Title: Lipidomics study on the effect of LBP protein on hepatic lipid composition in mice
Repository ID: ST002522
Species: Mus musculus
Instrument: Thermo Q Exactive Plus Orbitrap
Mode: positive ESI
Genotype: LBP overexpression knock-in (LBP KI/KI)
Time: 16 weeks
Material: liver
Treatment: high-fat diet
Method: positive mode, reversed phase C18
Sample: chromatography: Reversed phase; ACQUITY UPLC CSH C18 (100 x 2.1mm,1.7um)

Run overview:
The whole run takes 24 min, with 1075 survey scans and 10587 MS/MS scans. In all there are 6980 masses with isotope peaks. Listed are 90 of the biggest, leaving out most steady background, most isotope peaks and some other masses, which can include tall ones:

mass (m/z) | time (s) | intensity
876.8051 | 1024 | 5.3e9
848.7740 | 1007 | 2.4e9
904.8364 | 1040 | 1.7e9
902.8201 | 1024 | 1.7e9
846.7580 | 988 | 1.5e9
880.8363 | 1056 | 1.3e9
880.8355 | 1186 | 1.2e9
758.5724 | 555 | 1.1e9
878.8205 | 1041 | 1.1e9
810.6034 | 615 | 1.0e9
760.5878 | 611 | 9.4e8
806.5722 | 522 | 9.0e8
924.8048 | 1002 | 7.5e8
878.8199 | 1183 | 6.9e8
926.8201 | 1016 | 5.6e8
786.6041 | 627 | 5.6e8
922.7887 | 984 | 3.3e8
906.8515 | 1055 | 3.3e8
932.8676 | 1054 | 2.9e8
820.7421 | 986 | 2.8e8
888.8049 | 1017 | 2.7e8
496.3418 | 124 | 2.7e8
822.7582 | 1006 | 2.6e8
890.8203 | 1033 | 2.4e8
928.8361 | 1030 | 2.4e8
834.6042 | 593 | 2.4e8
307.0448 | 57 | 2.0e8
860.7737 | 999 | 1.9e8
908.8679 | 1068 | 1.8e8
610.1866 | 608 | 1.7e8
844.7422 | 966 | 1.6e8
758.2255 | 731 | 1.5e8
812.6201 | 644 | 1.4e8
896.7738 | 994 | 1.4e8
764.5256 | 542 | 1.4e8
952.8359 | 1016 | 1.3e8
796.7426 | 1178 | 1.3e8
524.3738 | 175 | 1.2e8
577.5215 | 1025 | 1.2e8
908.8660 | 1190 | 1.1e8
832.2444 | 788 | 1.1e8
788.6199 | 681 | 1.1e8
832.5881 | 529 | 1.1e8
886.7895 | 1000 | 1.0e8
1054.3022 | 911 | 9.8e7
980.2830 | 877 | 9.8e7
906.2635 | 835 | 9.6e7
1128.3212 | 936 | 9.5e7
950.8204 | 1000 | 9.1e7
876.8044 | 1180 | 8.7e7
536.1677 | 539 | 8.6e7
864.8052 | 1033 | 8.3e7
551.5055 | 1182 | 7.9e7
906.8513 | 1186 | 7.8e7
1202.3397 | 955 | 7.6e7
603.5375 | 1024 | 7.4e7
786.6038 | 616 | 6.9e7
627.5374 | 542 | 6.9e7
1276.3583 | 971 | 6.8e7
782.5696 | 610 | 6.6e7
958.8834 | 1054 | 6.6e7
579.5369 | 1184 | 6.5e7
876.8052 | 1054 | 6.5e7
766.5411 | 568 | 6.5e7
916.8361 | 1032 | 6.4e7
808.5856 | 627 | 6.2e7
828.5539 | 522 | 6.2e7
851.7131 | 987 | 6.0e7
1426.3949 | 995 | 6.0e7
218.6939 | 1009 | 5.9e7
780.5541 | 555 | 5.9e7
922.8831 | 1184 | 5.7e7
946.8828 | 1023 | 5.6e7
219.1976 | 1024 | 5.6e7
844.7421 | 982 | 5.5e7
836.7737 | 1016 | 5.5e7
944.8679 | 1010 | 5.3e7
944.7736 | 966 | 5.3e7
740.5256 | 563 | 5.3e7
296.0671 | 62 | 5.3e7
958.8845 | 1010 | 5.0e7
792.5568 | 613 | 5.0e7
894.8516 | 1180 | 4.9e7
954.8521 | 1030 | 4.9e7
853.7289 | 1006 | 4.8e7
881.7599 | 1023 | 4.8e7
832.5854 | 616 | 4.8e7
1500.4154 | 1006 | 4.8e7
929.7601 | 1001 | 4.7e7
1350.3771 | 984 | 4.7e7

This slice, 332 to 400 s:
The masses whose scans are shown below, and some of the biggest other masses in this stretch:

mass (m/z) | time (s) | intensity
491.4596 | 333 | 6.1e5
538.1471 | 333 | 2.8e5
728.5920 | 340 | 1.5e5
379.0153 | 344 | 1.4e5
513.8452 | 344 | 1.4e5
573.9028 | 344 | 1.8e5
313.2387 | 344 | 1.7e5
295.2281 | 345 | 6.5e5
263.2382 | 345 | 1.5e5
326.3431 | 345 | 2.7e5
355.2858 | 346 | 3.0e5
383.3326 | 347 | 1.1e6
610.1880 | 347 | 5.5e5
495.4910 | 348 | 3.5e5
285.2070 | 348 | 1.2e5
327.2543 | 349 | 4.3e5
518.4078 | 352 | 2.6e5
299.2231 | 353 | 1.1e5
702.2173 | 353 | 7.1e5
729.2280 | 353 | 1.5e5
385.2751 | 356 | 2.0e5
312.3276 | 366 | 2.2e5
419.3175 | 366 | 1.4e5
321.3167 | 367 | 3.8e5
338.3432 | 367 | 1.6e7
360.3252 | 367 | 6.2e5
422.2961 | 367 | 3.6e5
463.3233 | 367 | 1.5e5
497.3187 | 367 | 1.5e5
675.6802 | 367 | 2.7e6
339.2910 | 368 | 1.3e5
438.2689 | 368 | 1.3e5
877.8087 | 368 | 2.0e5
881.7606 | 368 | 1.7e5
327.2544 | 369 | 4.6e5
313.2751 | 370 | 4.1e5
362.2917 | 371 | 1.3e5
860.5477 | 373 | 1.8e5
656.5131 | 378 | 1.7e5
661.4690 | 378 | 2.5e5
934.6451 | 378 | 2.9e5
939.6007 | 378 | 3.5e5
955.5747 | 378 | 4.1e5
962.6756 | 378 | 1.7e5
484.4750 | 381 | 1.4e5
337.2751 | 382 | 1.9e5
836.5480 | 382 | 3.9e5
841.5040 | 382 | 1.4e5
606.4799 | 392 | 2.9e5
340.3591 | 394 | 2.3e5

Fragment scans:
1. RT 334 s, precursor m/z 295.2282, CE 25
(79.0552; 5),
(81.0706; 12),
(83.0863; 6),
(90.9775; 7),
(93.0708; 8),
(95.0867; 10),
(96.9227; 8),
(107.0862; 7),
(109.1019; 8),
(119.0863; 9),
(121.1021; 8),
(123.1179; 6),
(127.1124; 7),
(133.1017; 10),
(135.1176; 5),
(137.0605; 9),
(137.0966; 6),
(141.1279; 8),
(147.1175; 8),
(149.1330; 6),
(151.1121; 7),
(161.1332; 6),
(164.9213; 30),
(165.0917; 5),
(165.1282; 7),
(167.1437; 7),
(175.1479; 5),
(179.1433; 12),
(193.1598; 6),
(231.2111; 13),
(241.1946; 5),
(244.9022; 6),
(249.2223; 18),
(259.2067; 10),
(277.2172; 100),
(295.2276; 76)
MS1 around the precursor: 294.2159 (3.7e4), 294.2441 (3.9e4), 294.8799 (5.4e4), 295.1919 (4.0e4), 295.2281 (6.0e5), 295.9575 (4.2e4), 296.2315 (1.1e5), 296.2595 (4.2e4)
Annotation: Ion formula C18H31O3+; adduct and structure open.

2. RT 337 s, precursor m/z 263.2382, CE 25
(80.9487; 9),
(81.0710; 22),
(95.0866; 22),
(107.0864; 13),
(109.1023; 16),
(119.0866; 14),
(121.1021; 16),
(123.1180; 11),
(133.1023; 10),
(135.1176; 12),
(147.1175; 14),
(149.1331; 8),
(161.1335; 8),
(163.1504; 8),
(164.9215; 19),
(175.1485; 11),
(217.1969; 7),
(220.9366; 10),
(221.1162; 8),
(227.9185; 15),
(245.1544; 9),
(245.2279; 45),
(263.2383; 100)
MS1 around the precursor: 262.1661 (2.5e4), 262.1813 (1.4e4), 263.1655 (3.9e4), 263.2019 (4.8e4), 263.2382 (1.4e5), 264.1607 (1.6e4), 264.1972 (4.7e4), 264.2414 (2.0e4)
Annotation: Ion C18H31O+, likely [M+H-H2O]+ of C18H32O2; structure open. Confidence 0.76.
Peak formulas, by exact mass: m/z 263.2383 C18H31O+ precursor; m/z 245.2279 C18H29+ loss of H2O; m/z 217.1969 C16H25+ loss of C2H6O; m/z 163.1504 C12H19+ loss of C6H12O; m/z 161.1335 C12H17+ loss of C6H14O; m/z 149.1331 C11H17+ loss of C7H14O; m/z 147.1175 C11H15+ loss of C7H16O; m/z 135.1176 C10H15+ loss of C8H16O; m/z 133.1023 C10H13+ loss of C8H18O; m/z 123.1180 C9H15+ loss of C9H16O; m/z 121.1021 C9H13+ loss of C9H18O; m/z 119.0866 C9H11+ loss of C9H20O; m/z 109.1023 C8H13+ loss of C10H18O; m/z 107.0864 C8H11+ loss of C10H20O; m/z 95.0866 C7H11+ loss of C11H20O; m/z 81.0710 C6H9+ loss of C12H22O

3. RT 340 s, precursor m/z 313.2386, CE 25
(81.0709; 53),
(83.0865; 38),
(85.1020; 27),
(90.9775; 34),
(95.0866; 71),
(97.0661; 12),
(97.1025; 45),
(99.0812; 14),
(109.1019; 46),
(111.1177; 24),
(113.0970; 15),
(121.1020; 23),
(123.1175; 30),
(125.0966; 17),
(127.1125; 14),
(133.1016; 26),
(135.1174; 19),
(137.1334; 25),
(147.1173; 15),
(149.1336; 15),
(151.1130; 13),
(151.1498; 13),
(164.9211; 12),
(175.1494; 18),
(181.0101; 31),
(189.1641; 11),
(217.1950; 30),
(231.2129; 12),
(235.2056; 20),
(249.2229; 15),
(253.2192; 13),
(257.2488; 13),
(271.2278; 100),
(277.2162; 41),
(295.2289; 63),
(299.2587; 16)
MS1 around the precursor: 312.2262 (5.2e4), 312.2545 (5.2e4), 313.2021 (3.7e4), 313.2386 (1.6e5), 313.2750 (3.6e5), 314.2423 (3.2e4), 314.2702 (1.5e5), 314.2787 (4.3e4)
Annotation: Ion formula C18H33O4+; adduct and structure open. Confidence 0.97. The spectrum may be mixed.
Peak formulas, by exact mass: m/z 295.2289 C18H31O3+ loss of H2O; m/z 257.2488 C16H33O2+ loss of C2O2; m/z 253.2192 C16H29O2+ loss of C2H4O2; m/z 249.2229 C17H29O+ loss of CH2O2 + H2O; m/z 231.2129 C17H27+; m/z 151.1498 C11H19+ loss of C7H14O4; m/z 151.1130 C10H15O+ loss of C8H18O3; m/z 149.1336 C11H17+ loss of C7H16O4; m/z 147.1173 C11H15+; m/z 137.1334 C10H17+ loss of C8H16O4; m/z 135.1174 C10H15+ loss of C8H18O4; m/z 133.1016 C10H13+; m/z 127.1125 C8H15O+ loss of C10H18O3; m/z 125.0966 C8H13O+ loss of C10H20O3; m/z 123.1175 C9H15+ loss of C9H18O4; m/z 121.1020 C9H13+ loss of C9H20O4; m/z 113.0970 C7H13O+; m/z 111.1177 C8H15+; m/z 109.1019 C8H13+; m/z 99.0812 C6H11O+; m/z 97.1025 C7H13+; m/z 97.0661 C6H9O+; m/z 95.0866 C7H11+; m/z 85.1020 C6H13+; m/z 83.0865 C6H11+; m/z 81.0709 C6H9+

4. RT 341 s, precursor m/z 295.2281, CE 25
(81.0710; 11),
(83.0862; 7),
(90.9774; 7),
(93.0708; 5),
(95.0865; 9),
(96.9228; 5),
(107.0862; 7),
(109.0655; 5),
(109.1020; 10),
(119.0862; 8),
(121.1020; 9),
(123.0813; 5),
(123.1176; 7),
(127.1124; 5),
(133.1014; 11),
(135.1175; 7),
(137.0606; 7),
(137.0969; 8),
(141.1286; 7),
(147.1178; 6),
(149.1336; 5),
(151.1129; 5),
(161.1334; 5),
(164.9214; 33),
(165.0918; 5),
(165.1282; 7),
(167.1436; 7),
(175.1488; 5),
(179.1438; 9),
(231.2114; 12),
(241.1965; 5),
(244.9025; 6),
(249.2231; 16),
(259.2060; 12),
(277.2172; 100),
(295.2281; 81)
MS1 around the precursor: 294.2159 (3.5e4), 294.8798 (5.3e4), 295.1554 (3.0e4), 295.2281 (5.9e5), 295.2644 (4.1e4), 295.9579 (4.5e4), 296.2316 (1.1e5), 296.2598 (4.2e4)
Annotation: Ion formula C18H31O3+; adduct and structure open.

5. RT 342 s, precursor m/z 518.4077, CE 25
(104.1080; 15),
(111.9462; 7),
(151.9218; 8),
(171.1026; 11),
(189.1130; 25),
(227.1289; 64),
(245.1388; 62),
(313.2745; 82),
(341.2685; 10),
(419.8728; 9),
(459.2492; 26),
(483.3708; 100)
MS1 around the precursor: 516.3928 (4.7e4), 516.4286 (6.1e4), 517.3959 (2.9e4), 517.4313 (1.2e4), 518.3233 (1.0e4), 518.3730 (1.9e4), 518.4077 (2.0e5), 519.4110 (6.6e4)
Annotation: Best ion formula, uncertain: C28H56NO7+.
Peak formulas, by exact mass: m/z 483.3708 C28H51O6+ loss of H2O + NH3; m/z 227.1289 C12H19O4+; m/z 189.1130 C9H17O4+; m/z 171.1026 C9H15O3+

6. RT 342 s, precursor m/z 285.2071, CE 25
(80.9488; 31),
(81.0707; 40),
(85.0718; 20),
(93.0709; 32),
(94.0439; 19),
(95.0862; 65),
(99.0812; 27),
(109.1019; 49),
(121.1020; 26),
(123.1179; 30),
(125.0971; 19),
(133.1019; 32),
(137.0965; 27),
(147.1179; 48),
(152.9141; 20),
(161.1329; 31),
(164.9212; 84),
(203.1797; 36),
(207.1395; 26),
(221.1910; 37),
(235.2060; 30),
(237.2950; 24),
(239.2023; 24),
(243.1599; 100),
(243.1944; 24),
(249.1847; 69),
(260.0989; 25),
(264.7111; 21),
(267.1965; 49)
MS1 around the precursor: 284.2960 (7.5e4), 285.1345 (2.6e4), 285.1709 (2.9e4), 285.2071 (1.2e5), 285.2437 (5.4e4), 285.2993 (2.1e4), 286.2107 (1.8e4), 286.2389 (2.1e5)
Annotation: Ion formula C16H29O4+; adduct and structure open. The spectrum may be mixed.

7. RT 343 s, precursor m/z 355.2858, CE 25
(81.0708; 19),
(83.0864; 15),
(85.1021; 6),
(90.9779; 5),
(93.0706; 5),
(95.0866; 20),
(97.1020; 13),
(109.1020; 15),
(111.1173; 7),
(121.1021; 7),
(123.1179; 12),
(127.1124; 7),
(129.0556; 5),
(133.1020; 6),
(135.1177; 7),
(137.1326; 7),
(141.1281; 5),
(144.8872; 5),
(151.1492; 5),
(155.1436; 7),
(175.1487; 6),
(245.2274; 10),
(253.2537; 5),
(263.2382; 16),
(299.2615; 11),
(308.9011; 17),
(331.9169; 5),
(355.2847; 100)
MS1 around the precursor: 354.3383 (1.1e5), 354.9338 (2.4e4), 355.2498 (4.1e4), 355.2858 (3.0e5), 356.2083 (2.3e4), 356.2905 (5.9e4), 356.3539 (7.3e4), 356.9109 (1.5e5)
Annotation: Fragments with one fitting formula: 151.1492 C11H19+, 135.1177 C10H15+, 133.1020 C10H13+, 129.0556 C6H9O3+, 123.1179 C9H15+, 121.1021 C9H13+, 111.1173 C8H15+, 109.1020 C8H13+, 97.1020 C7H13+, 95.0866 C7H11+, 93.0706 C7H9+, 85.1021 C6H13+, 83.0864 C6H11+, 81.0708 C6H9+. Formula: undetermined. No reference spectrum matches.

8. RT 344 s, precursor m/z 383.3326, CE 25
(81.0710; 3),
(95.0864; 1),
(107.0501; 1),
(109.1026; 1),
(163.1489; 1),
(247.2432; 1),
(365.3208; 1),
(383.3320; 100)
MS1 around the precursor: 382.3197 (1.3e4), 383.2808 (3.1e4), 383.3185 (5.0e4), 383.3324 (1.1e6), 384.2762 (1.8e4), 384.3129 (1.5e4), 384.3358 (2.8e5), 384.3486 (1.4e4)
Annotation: Tentatively 3,5-cholestadien-7-one, CC(C)CCCC(C)C1CCC2C3C(=O)C=C4C=CCCC4(C)C3CCC12C (C27H42O, [M+H]+). Confidence 0.51.
Peak formulas, by exact mass: m/z 383.3320 C27H43O+ precursor; m/z 247.2432 C18H31+ loss of C9H12O; m/z 163.1489 C12H19+; m/z 109.1026 C8H13+; m/z 107.0501 C7H7O+; m/z 95.0864 C7H11+; m/z 81.0710 C6H9+
Chance of each structure: 3,5-cholestadien-7-one, CC(C)CCCC(C)C1CCC2C3C(=O)C=C4C=CCCC4(C)C3CCC12C as [M+H]+: 0.51; CC(C)CCCC(C)C1CCC2C3=CC=C4CC(=O)CCC4(C)C3CCC21C as [M+H]+: 0.13; 7-Oxocholesterol, CC(C)CCCC(C)C1CCC2C3C(=O)C=C4CC(O)CCC4(C)C3CCC12C as [M+H-H2O]+: 0.04; CC(C)CCCC(C)C1CCC2C3C(C=O)=C4C=CCCC4(C)C3CCC12C as [M+H]+: 0.04; other: 0.28

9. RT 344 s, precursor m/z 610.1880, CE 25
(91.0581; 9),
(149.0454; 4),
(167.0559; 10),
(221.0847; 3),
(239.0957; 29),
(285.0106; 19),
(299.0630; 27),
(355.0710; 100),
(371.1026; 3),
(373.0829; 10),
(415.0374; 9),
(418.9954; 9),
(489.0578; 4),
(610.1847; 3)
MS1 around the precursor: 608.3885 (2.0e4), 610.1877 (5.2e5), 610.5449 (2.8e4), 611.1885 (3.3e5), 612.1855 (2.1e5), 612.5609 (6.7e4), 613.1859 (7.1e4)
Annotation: Reads as siloxane background ion. Confidence 0.95.

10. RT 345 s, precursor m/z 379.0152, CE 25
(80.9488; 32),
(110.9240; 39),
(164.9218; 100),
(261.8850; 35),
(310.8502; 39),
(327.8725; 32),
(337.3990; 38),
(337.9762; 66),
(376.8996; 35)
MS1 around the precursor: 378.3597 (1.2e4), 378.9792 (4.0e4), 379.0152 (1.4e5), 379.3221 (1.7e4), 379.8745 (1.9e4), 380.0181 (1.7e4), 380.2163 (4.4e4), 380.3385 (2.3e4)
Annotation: Reads as inorganic or metal-containing ion. Confidence 0.65.

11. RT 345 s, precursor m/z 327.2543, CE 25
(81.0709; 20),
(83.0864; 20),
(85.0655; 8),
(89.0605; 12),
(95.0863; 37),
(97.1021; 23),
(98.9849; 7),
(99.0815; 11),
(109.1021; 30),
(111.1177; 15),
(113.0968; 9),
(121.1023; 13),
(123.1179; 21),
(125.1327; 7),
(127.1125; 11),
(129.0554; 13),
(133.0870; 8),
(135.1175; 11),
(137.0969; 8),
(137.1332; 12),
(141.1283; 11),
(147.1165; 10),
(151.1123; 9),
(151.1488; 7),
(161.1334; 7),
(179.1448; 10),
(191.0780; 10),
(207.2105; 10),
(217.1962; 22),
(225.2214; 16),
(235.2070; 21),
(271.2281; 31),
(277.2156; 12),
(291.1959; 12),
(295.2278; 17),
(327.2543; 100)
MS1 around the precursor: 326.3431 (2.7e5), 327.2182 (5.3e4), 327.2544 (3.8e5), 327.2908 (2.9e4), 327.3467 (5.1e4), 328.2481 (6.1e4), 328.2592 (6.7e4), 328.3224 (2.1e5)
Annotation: Ion formula C19H35O4+; adduct and structure open. This scan alone may not settle the call. Confidence 0.95.
Peak formulas, by exact mass: m/z 327.2543 C19H35O4+ precursor; m/z 271.2281 C16H31O3+ loss of C3H4O; m/z 235.2070 C16H27O+ loss of C3H8O3; m/z 217.1962 C16H25+; m/z 179.1448 C12H19O+ loss of C7H16O3; m/z 161.1334 C12H17+; m/z 151.1488 C11H19+ loss of C8H16O4; m/z 151.1123 C10H15O+ loss of C9H20O3; m/z 141.1283 C9H17O+ loss of C10H18O3; m/z 137.1332 C10H17+ loss of C9H18O4; m/z 137.0969 C9H13O+ loss of C10H22O3; m/z 135.1175 C10H15+ loss of C9H20O4; m/z 129.0554 C6H9O3+ loss of C13H26O; m/z 127.1125 C8H15O+; m/z 125.1327 C9H17+; m/z 123.1179 C9H15+; m/z 121.1023 C9H13+; m/z 113.0968 C7H13O+; m/z 111.1177 C8H15+; m/z 109.1021 C8H13+; m/z 99.0815 C6H11O+; m/z 97.1021 C7H13+; m/z 95.0863 C7H11+; m/z 85.0655 C5H9O+; m/z 83.0864 C6H11+; m/z 81.0709 C6H9+

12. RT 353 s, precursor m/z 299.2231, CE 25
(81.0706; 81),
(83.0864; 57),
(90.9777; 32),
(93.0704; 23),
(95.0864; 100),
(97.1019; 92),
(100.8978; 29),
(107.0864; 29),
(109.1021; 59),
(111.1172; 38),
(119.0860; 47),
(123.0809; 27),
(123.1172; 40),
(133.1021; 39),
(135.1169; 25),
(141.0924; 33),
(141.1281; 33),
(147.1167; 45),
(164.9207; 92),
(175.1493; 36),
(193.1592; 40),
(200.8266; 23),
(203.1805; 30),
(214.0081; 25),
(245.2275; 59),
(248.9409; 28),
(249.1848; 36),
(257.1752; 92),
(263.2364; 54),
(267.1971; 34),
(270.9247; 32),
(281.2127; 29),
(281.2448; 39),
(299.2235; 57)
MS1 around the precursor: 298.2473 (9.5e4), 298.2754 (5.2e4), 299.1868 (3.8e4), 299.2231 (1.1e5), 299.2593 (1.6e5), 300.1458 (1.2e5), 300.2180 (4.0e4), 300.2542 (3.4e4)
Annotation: Best ion formula, uncertain: C17H31O4+. Confidence 0.63. The spectrum may be mixed.
Peak formulas, by exact mass: m/z 299.2235 C17H31O4+ precursor; m/z 281.2127 C17H29O3+ loss of H2O; m/z 267.1971 C16H27O3+ loss of CH4O; m/z 203.1805 C15H23+; m/z 141.1281 C9H17O+ loss of C8H14O3; m/z 141.0924 C8H13O2+ loss of C9H18O2; m/z 133.1021 C10H13+; m/z 123.1172 C9H15+ loss of C8H16O4; m/z 123.0809 C8H11O+ loss of C9H20O3; m/z 119.0860 C9H11+; m/z 111.1172 C8H15+ loss of C9H16O4; m/z 109.1021 C8H13+ loss of C9H18O4; m/z 107.0864 C8H11+ loss of C9H20O4; m/z 97.1019 C7H13+; m/z 95.0864 C7H11+; m/z 93.0704 C7H9+; m/z 83.0864 C6H11+; m/z 81.0706 C6H9+

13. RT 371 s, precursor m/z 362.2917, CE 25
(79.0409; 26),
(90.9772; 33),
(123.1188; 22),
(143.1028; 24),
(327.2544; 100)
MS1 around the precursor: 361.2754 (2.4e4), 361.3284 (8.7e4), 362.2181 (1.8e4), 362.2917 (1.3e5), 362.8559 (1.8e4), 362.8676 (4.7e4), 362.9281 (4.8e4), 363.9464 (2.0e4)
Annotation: Best ion formula, uncertain: C19H40NO5+. Confidence 0.81.
Peak formulas, by exact mass: m/z 327.2544 C19H35O4+ loss of H2O + NH3; m/z 123.1188 C9H15+

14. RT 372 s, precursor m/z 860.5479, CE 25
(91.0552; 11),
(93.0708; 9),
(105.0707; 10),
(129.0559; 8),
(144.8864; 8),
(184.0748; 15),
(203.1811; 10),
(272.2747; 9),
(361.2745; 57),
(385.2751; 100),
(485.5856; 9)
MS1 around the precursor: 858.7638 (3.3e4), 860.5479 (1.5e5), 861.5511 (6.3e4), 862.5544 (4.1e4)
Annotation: Best ion formula, uncertain: C48H79NO10P+.
Peak formulas, by exact mass: m/z 385.2751 C18H42O6P+; m/z 203.1811 C15H23+; m/z 184.0748 C5H15NO4P+; m/z 129.0559 C6H9O3+; m/z 105.0707 C8H9+; m/z 93.0708 C7H9+; m/z 91.0552 C7H7+

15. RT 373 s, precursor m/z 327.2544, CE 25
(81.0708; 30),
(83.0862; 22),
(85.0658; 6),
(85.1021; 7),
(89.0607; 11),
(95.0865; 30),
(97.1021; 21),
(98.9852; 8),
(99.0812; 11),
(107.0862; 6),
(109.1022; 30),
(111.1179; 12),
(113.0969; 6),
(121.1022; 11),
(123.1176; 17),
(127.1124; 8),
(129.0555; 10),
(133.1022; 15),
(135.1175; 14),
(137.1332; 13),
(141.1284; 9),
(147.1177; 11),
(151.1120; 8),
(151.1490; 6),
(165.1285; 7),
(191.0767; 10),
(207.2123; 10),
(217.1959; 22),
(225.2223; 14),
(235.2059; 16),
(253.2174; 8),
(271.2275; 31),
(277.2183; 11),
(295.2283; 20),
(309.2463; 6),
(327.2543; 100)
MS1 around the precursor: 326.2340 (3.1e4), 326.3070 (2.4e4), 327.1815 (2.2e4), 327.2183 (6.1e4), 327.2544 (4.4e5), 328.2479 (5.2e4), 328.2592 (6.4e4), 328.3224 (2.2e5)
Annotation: Ion formula C19H35O4+; adduct and structure open. Confidence 0.97.
Peak formulas, by exact mass: m/z 327.2543 C19H35O4+ precursor; m/z 295.2283 C18H31O3+ loss of CH4O; m/z 277.2183 C18H29O2+; m/z 253.2174 C16H29O2+ loss of C3H6O2; m/z 225.2223 C15H29O+ loss of C4H6O3; m/z 217.1959 C16H25+; m/z 207.2123 C15H27+ loss of C4H8O4; m/z 165.1285 C11H17O+ loss of C8H18O3; m/z 151.1490 C11H19+ loss of C8H16O4; m/z 151.1120 C10H15O+ loss of C9H20O3; m/z 147.1177 C11H15+; m/z 141.1284 C9H17O+ loss of C10H18O3; m/z 137.1332 C10H17+ loss of C9H18O4; m/z 135.1175 C10H15+ loss of C9H20O4; m/z 133.1022 C10H13+; m/z 129.0555 C6H9O3+ loss of C13H26O; m/z 127.1124 C8H15O+; m/z 123.1176 C9H15+; m/z 121.1022 C9H13+; m/z 113.0969 C7H13O+; m/z 111.1179 C8H15+; m/z 109.1022 C8H13+; m/z 107.0862 C8H11+; m/z 99.0812 C6H11O+; m/z 97.1021 C7H13+; m/z 95.0865 C7H11+; m/z 85.1021 C6H13+; m/z 85.0658 C5H9O+; m/z 83.0862 C6H11+; m/z 81.0708 C6H9+

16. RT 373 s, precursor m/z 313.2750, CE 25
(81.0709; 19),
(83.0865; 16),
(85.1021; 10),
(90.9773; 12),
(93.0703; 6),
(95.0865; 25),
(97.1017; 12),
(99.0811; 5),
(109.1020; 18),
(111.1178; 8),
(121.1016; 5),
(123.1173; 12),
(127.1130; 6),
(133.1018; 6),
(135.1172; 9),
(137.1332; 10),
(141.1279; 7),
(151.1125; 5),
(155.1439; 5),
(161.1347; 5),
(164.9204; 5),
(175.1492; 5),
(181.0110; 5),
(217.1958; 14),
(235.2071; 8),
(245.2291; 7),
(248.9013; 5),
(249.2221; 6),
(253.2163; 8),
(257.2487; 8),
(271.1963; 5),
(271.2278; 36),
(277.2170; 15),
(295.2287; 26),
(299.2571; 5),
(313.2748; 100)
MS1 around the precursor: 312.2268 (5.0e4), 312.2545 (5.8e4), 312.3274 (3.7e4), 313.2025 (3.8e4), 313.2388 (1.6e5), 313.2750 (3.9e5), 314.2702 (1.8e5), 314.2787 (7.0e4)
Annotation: Ion formula C19H37O3+; adduct and structure open. May be an in-source fragment. Confidence 0.99.
Peak formulas, by exact mass: m/z 313.2748 C19H37O3+ precursor; m/z 257.2487 C16H33O2+ loss of C3H4O; m/z 245.2291 C18H29+; m/z 235.2071 C16H27O+; m/z 161.1347 C12H17+; m/z 155.1439 C10H19O+ loss of C9H18O2; m/z 151.1125 C10H15O+; m/z 141.1279 C9H17O+ loss of C10H20O2; m/z 137.1332 C10H17+ loss of C9H20O3; m/z 135.1172 C10H15+; m/z 133.1018 C10H13+; m/z 127.1130 C8H15O+ loss of C11H22O2; m/z 123.1173 C9H15+ loss of C10H22O3; m/z 121.1016 C9H13+; m/z 111.1178 C8H15+; m/z 109.1020 C8H13+; m/z 99.0811 C6H11O+; m/z 97.1017 C7H13+; m/z 95.0865 C7H11+; m/z 93.0703 C7H9+; m/z 85.1021 C6H13+; m/z 83.0865 C6H11+; m/z 81.0709 C6H9+

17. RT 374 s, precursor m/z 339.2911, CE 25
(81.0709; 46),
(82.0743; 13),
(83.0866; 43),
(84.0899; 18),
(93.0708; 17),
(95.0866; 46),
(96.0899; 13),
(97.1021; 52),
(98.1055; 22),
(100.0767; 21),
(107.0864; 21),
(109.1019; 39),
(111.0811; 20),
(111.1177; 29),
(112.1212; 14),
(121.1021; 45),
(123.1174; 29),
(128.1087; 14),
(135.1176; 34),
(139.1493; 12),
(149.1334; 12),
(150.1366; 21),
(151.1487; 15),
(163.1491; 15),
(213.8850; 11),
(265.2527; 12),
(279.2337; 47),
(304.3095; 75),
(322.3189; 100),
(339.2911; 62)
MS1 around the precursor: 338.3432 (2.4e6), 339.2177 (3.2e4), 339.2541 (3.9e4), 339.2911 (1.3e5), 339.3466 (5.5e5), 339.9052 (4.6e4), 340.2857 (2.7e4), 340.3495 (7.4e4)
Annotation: Ion formula C21H39O3+; adduct and structure open. Confidence 1.00. The spectrum may be mixed.
Peak formulas, by exact mass: m/z 339.2911 C21H39O3+ precursor; m/z 279.2337 C18H31O2+ loss of C3H8O; m/z 163.1491 C12H19+ loss of C9H20O3; m/z 151.1487 C11H19+ loss of C10H20O3; m/z 149.1334 C11H17+ loss of C10H22O3; m/z 139.1493 C10H19+; m/z 135.1176 C10H15+; m/z 123.1174 C9H15+; m/z 121.1021 C9H13+; m/z 111.1177 C8H15+; m/z 111.0811 C7H11O+; m/z 109.1019 C8H13+; m/z 107.0864 C8H11+; m/z 97.1021 C7H13+; m/z 95.0866 C7H11+; m/z 93.0708 C7H9+; m/z 83.0866 C6H11+; m/z 81.0709 C6H9+

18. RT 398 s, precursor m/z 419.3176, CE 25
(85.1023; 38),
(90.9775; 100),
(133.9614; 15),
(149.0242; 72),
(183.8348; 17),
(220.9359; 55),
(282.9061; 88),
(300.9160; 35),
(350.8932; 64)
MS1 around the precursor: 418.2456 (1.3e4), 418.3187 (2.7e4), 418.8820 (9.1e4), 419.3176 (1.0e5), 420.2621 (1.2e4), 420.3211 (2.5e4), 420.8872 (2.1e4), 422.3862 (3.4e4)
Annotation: Ion formula C26H43O4+; adduct and structure open. Some main peaks are unassigned, so the spectrum may be mixed.

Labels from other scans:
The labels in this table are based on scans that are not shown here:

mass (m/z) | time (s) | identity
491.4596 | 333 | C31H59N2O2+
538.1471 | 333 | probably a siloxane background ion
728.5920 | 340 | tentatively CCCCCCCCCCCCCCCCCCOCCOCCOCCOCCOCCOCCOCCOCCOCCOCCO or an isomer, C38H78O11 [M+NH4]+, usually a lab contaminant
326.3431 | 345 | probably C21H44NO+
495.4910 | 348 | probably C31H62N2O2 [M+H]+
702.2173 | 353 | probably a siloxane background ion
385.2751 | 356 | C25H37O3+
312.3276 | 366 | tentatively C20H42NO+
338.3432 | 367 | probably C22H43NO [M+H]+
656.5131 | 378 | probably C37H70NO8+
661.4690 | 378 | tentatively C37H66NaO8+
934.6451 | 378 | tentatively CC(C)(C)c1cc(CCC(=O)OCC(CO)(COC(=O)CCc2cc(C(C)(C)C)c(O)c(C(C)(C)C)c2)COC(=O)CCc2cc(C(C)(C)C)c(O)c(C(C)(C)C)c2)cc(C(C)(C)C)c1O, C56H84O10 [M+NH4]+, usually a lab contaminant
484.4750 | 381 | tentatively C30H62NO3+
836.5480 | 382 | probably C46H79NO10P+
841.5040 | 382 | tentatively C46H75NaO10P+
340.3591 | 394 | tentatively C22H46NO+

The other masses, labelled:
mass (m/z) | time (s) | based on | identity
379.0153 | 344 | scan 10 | probably an inorganic or metal-containing ion
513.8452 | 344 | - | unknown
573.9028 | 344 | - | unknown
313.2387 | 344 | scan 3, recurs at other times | C18H33O4+ (the spectrum may be mixed) (perhaps background, or a peak's tail)
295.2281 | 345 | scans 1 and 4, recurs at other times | probably C18H31O3+ (perhaps background, or a peak's tail)
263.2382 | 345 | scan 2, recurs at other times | probably C18H32O2 [M+H-H2O]+ (perhaps background, or a peak's tail)
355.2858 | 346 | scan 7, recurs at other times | unknown (perhaps background, or a peak's tail)
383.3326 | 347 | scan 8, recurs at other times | tentatively 3,5-cholestadien-7-one, C27H42O [M+H]+ (perhaps background, or a peak's tail)
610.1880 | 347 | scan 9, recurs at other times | probably a siloxane background ion (perhaps background, or a peak's tail)
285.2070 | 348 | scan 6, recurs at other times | probably C16H29O4+ (the spectrum may be mixed) (perhaps background, or a peak's tail)
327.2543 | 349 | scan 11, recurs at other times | probably C19H35O4+ (perhaps background, or a peak's tail)
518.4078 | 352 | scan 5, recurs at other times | tentatively C28H56NO7+ (perhaps background, or a peak's tail)
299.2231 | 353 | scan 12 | tentatively C17H31O4+ (the spectrum may be mixed)
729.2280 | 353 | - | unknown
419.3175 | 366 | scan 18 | probably C26H43O4+ (the spectrum may be mixed)
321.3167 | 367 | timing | probably [M+H-NH3]+ of the molecule that gives 338.3432 (C22H43NO)
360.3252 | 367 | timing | probably [M+Na]+ of the molecule that gives 338.3432 (C22H43NO)
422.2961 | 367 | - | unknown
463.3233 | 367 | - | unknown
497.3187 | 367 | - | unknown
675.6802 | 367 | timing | probably [2M+H]+ of the molecule that gives 338.3432 (C22H43NO)
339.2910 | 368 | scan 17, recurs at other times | C21H39O3+ (the spectrum may be mixed) (perhaps background, or a peak's tail)
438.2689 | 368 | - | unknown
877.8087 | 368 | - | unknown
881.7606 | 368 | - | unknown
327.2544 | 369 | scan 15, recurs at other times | C19H35O4+ (perhaps background, or a peak's tail)
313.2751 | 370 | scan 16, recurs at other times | C19H37O3+ (perhaps background, or a peak's tail)
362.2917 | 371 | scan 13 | tentatively C19H40NO5+
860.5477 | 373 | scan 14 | tentatively C48H79NO10P+
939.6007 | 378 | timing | probably [M+Na]+ of the molecule that gives 934.6451 (C56H84O10), usually a lab contaminant
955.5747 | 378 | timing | probably [M+K]+ of the molecule that gives 934.6451 (C56H84O10), usually a lab contaminant
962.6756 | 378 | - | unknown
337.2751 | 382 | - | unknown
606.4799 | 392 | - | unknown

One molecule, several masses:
- At 367 s, 4 masses probably come from one molecule, C22H43NO: 338.3432 [M+H]+, 360.3252 [M+Na]+, 675.6802 [2M+H]+ and 321.3167 [M+H-NH3]+.
- At 378 s, 3 masses probably come from one molecule, tentatively CC(C)(C)c1cc(CCC(=O)OCC(CO)(COC(=O)CCc2cc(C(C)(C)C)c(O)c(C(C)(C)C)c2)COC(=O)CCc2cc(C(C)(C)C)c(O)c(C(C)(C)C)c2)cc(C(C)(C)C)c1O (C56H84O10), usually a lab contaminant: 934.6451 [M+NH4]+, 939.6007 [M+Na]+ and 955.5747 [M+K]+.